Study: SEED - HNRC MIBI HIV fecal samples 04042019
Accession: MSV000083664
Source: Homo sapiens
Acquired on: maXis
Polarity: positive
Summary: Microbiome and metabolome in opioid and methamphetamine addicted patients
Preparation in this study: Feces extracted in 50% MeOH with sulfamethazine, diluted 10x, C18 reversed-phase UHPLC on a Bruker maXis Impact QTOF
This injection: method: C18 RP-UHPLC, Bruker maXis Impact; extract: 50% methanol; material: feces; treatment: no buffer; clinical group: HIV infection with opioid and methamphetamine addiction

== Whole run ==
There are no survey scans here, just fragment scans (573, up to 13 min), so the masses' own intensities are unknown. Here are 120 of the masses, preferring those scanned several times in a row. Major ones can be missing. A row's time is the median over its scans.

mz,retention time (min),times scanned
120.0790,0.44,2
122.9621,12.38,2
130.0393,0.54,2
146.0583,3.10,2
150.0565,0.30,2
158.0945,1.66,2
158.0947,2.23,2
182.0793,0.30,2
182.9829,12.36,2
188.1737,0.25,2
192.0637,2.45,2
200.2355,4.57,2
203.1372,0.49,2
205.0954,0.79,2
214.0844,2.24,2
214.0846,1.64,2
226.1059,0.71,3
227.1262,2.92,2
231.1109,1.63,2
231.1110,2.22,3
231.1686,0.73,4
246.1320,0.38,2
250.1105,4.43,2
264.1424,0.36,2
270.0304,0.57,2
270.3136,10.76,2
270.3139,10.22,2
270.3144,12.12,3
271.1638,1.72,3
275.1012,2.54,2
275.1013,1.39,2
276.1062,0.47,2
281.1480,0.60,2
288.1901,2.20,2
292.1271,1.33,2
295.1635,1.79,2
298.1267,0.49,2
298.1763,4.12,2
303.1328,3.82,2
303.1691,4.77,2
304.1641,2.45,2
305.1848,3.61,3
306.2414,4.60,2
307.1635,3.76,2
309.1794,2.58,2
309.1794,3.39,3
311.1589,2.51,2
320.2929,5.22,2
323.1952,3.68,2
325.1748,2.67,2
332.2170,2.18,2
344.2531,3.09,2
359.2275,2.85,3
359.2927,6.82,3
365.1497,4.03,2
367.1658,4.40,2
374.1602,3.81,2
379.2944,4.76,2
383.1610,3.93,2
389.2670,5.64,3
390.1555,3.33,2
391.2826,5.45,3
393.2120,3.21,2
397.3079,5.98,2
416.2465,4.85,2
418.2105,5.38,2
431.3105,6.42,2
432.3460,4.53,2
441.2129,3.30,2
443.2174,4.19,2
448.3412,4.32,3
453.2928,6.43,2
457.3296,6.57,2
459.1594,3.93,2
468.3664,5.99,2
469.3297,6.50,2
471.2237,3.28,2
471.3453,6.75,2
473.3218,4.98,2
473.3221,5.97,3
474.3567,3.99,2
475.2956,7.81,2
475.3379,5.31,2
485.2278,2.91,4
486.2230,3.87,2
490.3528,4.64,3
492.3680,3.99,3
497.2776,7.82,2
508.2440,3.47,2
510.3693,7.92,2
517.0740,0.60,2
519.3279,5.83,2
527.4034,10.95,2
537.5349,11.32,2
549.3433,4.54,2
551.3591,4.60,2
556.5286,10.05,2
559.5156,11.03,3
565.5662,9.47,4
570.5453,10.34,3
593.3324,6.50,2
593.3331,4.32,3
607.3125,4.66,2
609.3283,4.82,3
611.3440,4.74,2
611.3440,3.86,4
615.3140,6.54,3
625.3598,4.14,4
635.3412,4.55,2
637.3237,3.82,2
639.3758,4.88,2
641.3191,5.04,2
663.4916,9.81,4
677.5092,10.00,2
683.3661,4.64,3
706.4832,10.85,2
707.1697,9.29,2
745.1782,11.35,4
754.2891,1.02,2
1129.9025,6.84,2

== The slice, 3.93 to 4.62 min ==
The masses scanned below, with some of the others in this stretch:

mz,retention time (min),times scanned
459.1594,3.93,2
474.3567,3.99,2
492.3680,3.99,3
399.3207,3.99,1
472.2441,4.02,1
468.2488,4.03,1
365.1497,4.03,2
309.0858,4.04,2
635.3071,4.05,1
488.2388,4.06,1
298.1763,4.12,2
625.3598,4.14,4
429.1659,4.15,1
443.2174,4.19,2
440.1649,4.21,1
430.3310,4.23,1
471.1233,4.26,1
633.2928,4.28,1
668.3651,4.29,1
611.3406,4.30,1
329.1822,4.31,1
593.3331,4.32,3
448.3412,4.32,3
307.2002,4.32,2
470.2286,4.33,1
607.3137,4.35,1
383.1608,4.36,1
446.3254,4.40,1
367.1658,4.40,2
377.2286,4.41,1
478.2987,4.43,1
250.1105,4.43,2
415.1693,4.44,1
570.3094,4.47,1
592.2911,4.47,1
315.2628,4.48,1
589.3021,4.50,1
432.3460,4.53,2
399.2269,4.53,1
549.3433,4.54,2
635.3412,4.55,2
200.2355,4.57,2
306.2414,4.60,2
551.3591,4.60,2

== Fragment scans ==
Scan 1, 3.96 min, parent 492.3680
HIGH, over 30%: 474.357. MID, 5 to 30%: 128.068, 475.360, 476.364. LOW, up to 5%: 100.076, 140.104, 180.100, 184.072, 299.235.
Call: Ion C29H50NO5+, likely [M+H]+ of C29H49NO5; structure open.

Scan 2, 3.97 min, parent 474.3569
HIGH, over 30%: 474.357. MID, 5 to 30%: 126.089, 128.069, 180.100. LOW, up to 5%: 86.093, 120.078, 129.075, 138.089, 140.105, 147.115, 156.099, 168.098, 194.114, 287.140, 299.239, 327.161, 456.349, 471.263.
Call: Small ions: 147.115 C11H15+.

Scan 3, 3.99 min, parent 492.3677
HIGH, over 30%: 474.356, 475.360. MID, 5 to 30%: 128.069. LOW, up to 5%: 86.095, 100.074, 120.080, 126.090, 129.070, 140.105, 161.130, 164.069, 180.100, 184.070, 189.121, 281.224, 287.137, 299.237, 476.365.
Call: Ion C29H50NO5+, likely [M+H]+ of C29H49NO5; structure open.

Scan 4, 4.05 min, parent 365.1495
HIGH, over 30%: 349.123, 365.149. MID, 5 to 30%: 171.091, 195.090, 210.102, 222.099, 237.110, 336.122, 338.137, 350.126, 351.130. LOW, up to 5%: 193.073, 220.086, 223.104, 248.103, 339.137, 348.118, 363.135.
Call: Ion C22H17N6+, likely [M+H]+ of C22H16N6; structure open.

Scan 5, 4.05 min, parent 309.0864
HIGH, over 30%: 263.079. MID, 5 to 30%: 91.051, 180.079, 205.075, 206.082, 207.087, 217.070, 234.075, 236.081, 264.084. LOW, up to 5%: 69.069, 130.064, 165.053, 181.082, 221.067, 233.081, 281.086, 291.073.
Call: Likely Flazin, O=C(O)c1cc2c([nH]c3ccccc32)c(-c2ccc(CO)o2)n1 (C17H12N2O4, [M+H]+). Confidence 0.80.
Peak assignments:
m/z 291.073 C17H11N2O3+ (H2O lost)
m/z 263.079 C16H11N2O2+ (CH2O2 lost)
m/z 206.082 C14H10N2+•
m/z 180.079 C13H10N+
m/z 165.053 C9H9O3+
m/z 130.064 C9H8N+
Candidates for C17H12N2O4 [M+H]+, with the chance of each:
0.80 Flazin, O=C(O)c1cc2c([nH]c3ccccc32)c(-c2ccc(CO)o2)n1
0.20 not listed

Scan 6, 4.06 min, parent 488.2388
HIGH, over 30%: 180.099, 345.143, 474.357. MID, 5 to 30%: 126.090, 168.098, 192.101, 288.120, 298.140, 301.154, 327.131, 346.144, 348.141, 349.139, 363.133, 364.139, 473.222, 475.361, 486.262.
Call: Best ion formula, uncertain: C25H34N3O7+. This scan alone may not settle the call. Confidence 0.82.
Peak assignments:
m/z 349.139 C22H21O4+
m/z 348.141 C18H22NO6+
m/z 345.143 C23H21O3+
m/z 327.131 C18H19N2O4+
m/z 301.154 C22H21O+
m/z 298.140 C18H20NO3+
m/z 288.120 C16H18NO4+
m/z 192.101 C11H14NO2+
m/z 180.099 C10H14NO2+
m/z 126.090 C7H12NO+

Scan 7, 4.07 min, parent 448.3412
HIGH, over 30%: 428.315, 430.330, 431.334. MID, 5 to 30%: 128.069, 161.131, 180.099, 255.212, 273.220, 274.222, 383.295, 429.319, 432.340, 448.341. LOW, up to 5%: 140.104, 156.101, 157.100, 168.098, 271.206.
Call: The ion is C27H46NO4+. This scan alone may not settle the call.

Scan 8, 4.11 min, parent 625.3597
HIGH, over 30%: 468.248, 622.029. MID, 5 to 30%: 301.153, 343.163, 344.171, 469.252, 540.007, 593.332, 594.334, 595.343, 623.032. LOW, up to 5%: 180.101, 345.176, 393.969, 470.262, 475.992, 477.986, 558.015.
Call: The ion is C34H49N4O7+. This scan alone may not settle the call. Some main peaks are unassigned, so the spectrum may be mixed.

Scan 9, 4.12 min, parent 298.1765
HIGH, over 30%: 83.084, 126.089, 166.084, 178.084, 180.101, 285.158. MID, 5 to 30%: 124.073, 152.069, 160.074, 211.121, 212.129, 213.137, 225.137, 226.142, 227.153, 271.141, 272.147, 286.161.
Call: Small ions: 152.069 C8H10NO2+, 83.084 C6H11+.

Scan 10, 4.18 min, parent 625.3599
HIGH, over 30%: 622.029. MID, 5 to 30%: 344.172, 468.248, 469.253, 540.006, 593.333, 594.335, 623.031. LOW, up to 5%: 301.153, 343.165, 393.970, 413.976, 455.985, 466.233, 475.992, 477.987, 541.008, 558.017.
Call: The ion is C34H49N4O7+. This scan alone may not settle the call. Some main peaks are unassigned, so the spectrum may be mixed.

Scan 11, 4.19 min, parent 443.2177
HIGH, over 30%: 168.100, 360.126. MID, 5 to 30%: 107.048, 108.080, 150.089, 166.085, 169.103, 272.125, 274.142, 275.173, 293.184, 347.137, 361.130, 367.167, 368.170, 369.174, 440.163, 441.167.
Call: Small ions: 166.085 C9H12NO2+, 108.080 C7H10N+.

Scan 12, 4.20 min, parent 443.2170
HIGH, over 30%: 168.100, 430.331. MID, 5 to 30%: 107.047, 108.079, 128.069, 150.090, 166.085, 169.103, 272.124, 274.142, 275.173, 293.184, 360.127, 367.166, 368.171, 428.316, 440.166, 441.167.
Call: Small ions: 108.079 C7H10N+.

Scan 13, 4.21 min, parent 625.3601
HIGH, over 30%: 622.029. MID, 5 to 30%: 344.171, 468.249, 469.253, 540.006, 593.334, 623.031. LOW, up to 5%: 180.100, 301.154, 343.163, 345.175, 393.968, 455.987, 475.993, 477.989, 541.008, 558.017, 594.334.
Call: Best ion formula, uncertain: C34H49N4O7+. This scan alone may not settle the call. Some main peaks are unassigned, so the spectrum may be mixed.

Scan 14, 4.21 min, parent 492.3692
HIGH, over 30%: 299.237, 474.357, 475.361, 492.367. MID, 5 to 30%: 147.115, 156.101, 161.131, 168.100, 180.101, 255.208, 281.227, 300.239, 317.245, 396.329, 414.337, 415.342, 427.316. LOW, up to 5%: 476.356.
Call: Best ion formula, uncertain: C29H50NO5+. This scan alone may not settle the call.

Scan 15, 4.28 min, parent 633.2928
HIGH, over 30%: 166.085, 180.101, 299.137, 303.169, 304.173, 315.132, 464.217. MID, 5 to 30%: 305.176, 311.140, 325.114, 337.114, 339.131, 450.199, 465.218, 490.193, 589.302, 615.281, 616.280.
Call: Level 4: C29H38F2N8O6 | [M+H]+.
Peak assignments:
m/z 615.281 C29H37F2N8O5+ (H2O lost)
m/z 589.302 C28H39F2N8O4+ (CO2 lost)
m/z 490.193 C22H26F2N7O4+
m/z 166.085 C6H13FNO3+

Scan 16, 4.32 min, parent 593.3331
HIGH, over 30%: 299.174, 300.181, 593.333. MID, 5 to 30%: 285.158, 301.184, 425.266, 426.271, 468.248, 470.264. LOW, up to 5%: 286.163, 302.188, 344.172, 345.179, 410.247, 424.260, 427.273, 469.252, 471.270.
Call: Ion C33H45N4O6+, likely [M+H]+ of C33H44N4O6; structure open. Confidence 0.94. Likely class: Tetrapyrroles and derivatives.
Peak assignments:
m/z 593.333 C33H45N4O6+ precursor
m/z 470.264 C31H36NO3+
m/z 468.248 C31H34NO3+
m/z 300.181 C18H24N2O2+•
Candidates for C33H44N4O6 [M+H]+, with the chance of each:
0.49 Urobilinogen, CCC1=C(C)C(Cc2[nH]c(Cc3[nH]c(CC4NC(=O)C(C)=C4CC)c(C)c3CCC(=O)O)c(CCC(=O)O)c2C)NC1=O
0.04 CCC=C(C)C(Cc1[nH]c(C=C2N=C(CC3NC(=O)C(C)=C3CC)C(C)=C2CCC(=O)O)c(CCC(=O)O)c1C)NC=O
0.47 not listed

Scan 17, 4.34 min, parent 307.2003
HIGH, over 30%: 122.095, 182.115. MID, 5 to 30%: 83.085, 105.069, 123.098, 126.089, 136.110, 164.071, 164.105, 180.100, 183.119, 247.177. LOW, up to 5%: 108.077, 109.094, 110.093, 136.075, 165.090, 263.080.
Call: Best ion formula, uncertain: C17H27N2O3+. Confidence 0.51.
Peak assignments:
m/z 247.177 C15H23N2O+ (C2H4O2 lost)
m/z 182.115 C10H16NO2+
m/z 180.100 C10H14NO2+
m/z 165.090 C10H13O2+
m/z 164.105 C10H14NO+
m/z 136.110 C9H14N+
m/z 126.089 C7H12NO+
m/z 122.095 C8H12N+
m/z 105.069 C8H9+
m/z 83.085 C6H11+

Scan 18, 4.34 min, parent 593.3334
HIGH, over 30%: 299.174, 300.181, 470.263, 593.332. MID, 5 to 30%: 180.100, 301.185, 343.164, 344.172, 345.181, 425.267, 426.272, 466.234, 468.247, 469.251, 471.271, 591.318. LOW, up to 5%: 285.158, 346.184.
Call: Ion C33H45N4O6+, likely [M+H]+ of C33H44N4O6; structure open. Confidence 0.92.
Peak assignments:
m/z 593.332 C33H45N4O6+ precursor
m/z 470.263 C31H36NO3+
m/z 469.251 C28H37O6+
m/z 468.247 C31H34NO3+
m/z 466.234 C31H32NO3+
m/z 425.267 C28H33N4+
m/z 345.181 C24H25O2+
m/z 344.172 C22H22N3O+
m/z 343.164 C24H23O2+
m/z 300.181 C18H24N2O2+•
m/z 299.174 C23H23+
m/z 285.158 C17H21N2O2+
m/z 180.100 C10H14NO2+
Candidates for C33H44N4O6 [M+H]+, with the chance of each:
0.49 Urobilinogen, CCC1=C(C)C(Cc2[nH]c(Cc3[nH]c(CC4NC(=O)C(C)=C4CC)c(C)c3CCC(=O)O)c(CCC(=O)O)c2C)NC1=O
0.04 CCC=C(C)C(Cc1[nH]c(C=C2N=C(CC3NC(=O)C(C)=C3CC)C(C)=C2CCC(=O)O)c(CCC(=O)O)c1C)NC=O
0.47 not listed

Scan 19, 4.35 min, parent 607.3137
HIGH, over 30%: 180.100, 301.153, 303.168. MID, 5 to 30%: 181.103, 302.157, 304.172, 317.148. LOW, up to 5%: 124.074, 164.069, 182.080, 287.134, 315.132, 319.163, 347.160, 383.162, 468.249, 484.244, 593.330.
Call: Ion C33H43N4O7+, likely [M+H]+ of C33H42N4O7; structure open. Confidence 0.87.
Peak assignments:
m/z 347.160 C23H23O3+
m/z 303.168 C17H23N2O3+
m/z 182.080 C9H12NO3+
m/z 180.100 C10H14NO2+
m/z 124.074 C7H10NO+

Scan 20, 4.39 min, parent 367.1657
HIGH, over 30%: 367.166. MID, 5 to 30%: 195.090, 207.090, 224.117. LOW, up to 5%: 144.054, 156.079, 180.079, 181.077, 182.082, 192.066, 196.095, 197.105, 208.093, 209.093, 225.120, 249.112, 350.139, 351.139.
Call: C22H18N6, [M+H]+: Rilpivirine or an isomer (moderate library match). Cc1cc(C=CC#N)cc(C)c1Nc1ccnc(Nc2ccc(C#N)cc2)n1.
Peak assignments:
m/z 367.166 C22H19N6+ precursor
m/z 249.112 C15H13N4+
m/z 224.117 C14H14N3+
m/z 207.090 C14H11N2+
m/z 197.105 C13H13N2+
m/z 195.090 C13H11N2+
m/z 192.066 C13H8N2+•
m/z 182.082 C12H10N2+•
m/z 180.079 C13H10N+
m/z 156.079 C11H10N+
m/z 144.054 C8H6N3+

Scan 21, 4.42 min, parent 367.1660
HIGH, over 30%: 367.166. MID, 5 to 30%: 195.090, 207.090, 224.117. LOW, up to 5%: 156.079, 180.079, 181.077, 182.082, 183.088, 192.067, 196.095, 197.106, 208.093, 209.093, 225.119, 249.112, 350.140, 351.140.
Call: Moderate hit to Rilpivirine, Cc1cc(C=CC#N)cc(C)c1Nc1ccnc(Nc2ccc(C#N)cc2)n1; C22H18N6 as [M+H]+. The formula is firmer than the structure.
Peak assignments:
m/z 367.166 C22H19N6+ precursor
m/z 249.112 C15H13N4+
m/z 224.117 C14H14N3+
m/z 207.090 C14H11N2+
m/z 197.106 C13H13N2+
m/z 195.090 C13H11N2+
m/z 192.067 C13H8N2+•
m/z 182.082 C12H10N2+•
m/z 180.079 C13H10N+
m/z 156.079 C11H10N+

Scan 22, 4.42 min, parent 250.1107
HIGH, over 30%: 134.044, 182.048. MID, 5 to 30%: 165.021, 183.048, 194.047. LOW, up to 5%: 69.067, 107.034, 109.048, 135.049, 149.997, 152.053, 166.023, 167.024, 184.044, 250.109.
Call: Ion C11H16N5S+, likely [M+H]+ of C11H15N5S; structure open. Confidence 0.98. Likely class: Imidazopyrimidines.
Peak assignments:
m/z 250.109 C11H16N5S+ precursor
m/z 194.047 C7H8N5S+ (C4H8 lost)
m/z 182.048 C6H8N5S+ (C5H8 lost)
m/z 165.021 C6H5N4S+ (C5H11N lost)
m/z 134.044 C5H4N5+
Candidates for C11H15N5S [M+H]+, with the chance of each:
0.34 N-(3-methylbut-2-enyl)-2-methylsulfanyl-7H-purin-6-amine, CSc1nc(NCC=C(C)C)c2[nH]cnc2n1
0.66 not listed

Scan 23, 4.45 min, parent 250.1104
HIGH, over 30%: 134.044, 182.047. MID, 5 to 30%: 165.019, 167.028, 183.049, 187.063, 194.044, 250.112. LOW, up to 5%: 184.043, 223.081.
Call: Losses from the precursor: C5H8 to 182.047.

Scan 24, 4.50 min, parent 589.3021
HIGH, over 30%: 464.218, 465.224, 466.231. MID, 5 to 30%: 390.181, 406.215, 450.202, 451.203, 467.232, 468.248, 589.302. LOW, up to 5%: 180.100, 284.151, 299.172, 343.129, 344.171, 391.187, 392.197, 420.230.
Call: Ion C33H41N4O6+, likely [M+H]+ of C33H40N4O6; structure open. Confidence 0.97. Likely class: Tetrapyrroles and derivatives.
Peak assignments:
m/z 589.302 C33H41N4O6+ precursor
m/z 468.248 C31H34NO3+
m/z 466.231 C31H32NO3+
m/z 464.218 C31H30NO3+
m/z 450.202 C30H28NO3+
m/z 392.197 C28H26NO+
m/z 391.187 C25H27O4+
m/z 344.171 C22H22N3O+
m/z 343.129 C23H19O3+
Candidates for C33H40N4O6 [M+H]+, with the chance of each:
0.14 CC=C1C(=CC2=NC(=Cc3[nH]c(CC4NC(=O)C(CC)=C4C)c(C)c3CCC(=O)O)C(CCC(=O)O)=C2C)NC(=O)C1C (in silico)
0.86 not listed

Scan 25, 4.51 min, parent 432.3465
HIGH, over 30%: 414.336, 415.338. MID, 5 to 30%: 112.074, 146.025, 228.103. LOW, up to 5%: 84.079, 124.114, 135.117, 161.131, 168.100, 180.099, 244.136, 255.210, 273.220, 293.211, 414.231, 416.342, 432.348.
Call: The ion is C27H46NO3+. This scan alone may not settle the call.

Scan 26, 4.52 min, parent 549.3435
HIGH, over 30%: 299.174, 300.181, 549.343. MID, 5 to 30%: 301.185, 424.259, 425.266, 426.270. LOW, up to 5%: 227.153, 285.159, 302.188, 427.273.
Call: Ion C32H45N4O4+, likely [M+H]+ of C32H44N4O4; structure open. This scan alone may not settle the call. Confidence 0.84.
Peak assignments:
m/z 549.343 C32H45N4O4+ precursor
m/z 424.259 C30H34NO+
m/z 300.181 C18H24N2O2+•
m/z 299.174 C23H23+

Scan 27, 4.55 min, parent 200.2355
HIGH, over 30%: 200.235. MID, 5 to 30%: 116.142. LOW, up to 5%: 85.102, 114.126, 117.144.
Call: The ion is C13H30N+. Confidence 1.00. Likely class: Organonitrogen compounds.
Peak assignments:
m/z 200.235 C13H30N+ precursor
m/z 116.142 C7H18N+ (C6H12 lost)
m/z 114.126 C7H16N+ (C6H14 lost)

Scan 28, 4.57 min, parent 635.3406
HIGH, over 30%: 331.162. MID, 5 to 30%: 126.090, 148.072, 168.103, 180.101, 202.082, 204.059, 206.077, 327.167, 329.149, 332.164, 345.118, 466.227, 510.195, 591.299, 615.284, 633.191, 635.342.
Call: Ion C33H48N4NaO7+, likely [M+Na]+ of C33H48N4O7; structure open. Confidence 0.77. Likely class: Tetrapyrroles and derivatives. Another ion of the same compound would help confirm this.
Peak assignments:
m/z 591.299 C32H44N2NaO7+ (CH4N2 lost)
m/z 206.077 C9H13NNaO3+
m/z 204.059 C6H10N3O5+
m/z 202.082 C10H13NNaO2+
m/z 148.072 C7H11NNaO+
m/z 126.090 C7H12NO+

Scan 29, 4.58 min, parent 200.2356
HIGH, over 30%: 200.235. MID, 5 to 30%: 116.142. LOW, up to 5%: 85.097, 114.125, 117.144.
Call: The ion is C13H30N+. Confidence 1.00.
Peak assignments:
m/z 200.235 C13H30N+ precursor
m/z 116.142 C7H18N+ (C6H12 lost)

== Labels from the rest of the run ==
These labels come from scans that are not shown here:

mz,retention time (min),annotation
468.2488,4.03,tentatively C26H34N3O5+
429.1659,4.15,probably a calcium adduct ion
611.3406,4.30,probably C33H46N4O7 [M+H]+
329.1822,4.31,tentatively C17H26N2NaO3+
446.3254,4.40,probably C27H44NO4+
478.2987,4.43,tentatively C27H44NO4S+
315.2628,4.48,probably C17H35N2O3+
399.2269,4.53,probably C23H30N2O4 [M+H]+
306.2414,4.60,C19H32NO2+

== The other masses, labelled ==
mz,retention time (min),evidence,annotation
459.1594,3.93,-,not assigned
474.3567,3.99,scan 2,not assigned
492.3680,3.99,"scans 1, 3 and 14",probably C29H49NO5 [M+H]+
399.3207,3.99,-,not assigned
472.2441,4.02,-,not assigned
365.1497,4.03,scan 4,probably C22H16N6 [M+H]+
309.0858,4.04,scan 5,"likely Flazin, C17H12N2O4 [M+H]+"
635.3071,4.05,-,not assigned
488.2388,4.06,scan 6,tentatively C25H34N3O7+
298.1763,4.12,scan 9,not assigned
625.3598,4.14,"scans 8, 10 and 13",probably C34H49N4O7+ (the spectrum may be mixed)
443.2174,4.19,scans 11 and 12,not assigned
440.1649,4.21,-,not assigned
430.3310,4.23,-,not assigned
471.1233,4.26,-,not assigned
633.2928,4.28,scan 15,probably C29H38F2N8O6 [M+H]+
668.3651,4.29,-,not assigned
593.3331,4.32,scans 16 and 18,probably C33H44N4O6 [M+H]+
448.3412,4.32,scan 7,probably C27H46NO4+
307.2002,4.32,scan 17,tentatively C17H27N2O3+
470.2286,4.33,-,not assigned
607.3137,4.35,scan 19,probably C33H42N4O7 [M+H]+
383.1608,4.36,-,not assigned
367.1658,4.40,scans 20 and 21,"tentatively Rilpivirine or an isomer, C22H18N6 [M+H]+"
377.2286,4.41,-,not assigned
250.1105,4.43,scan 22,probably C11H15N5S [M+H]+
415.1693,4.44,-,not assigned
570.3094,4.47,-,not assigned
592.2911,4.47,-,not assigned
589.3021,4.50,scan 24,probably C33H40N4O6 [M+H]+
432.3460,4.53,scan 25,probably C27H46NO3+
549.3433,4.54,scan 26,probably C32H44N4O4 [M+H]+
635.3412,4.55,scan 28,probably C33H48N4O7 [M+Na]+
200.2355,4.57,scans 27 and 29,C13H30N+
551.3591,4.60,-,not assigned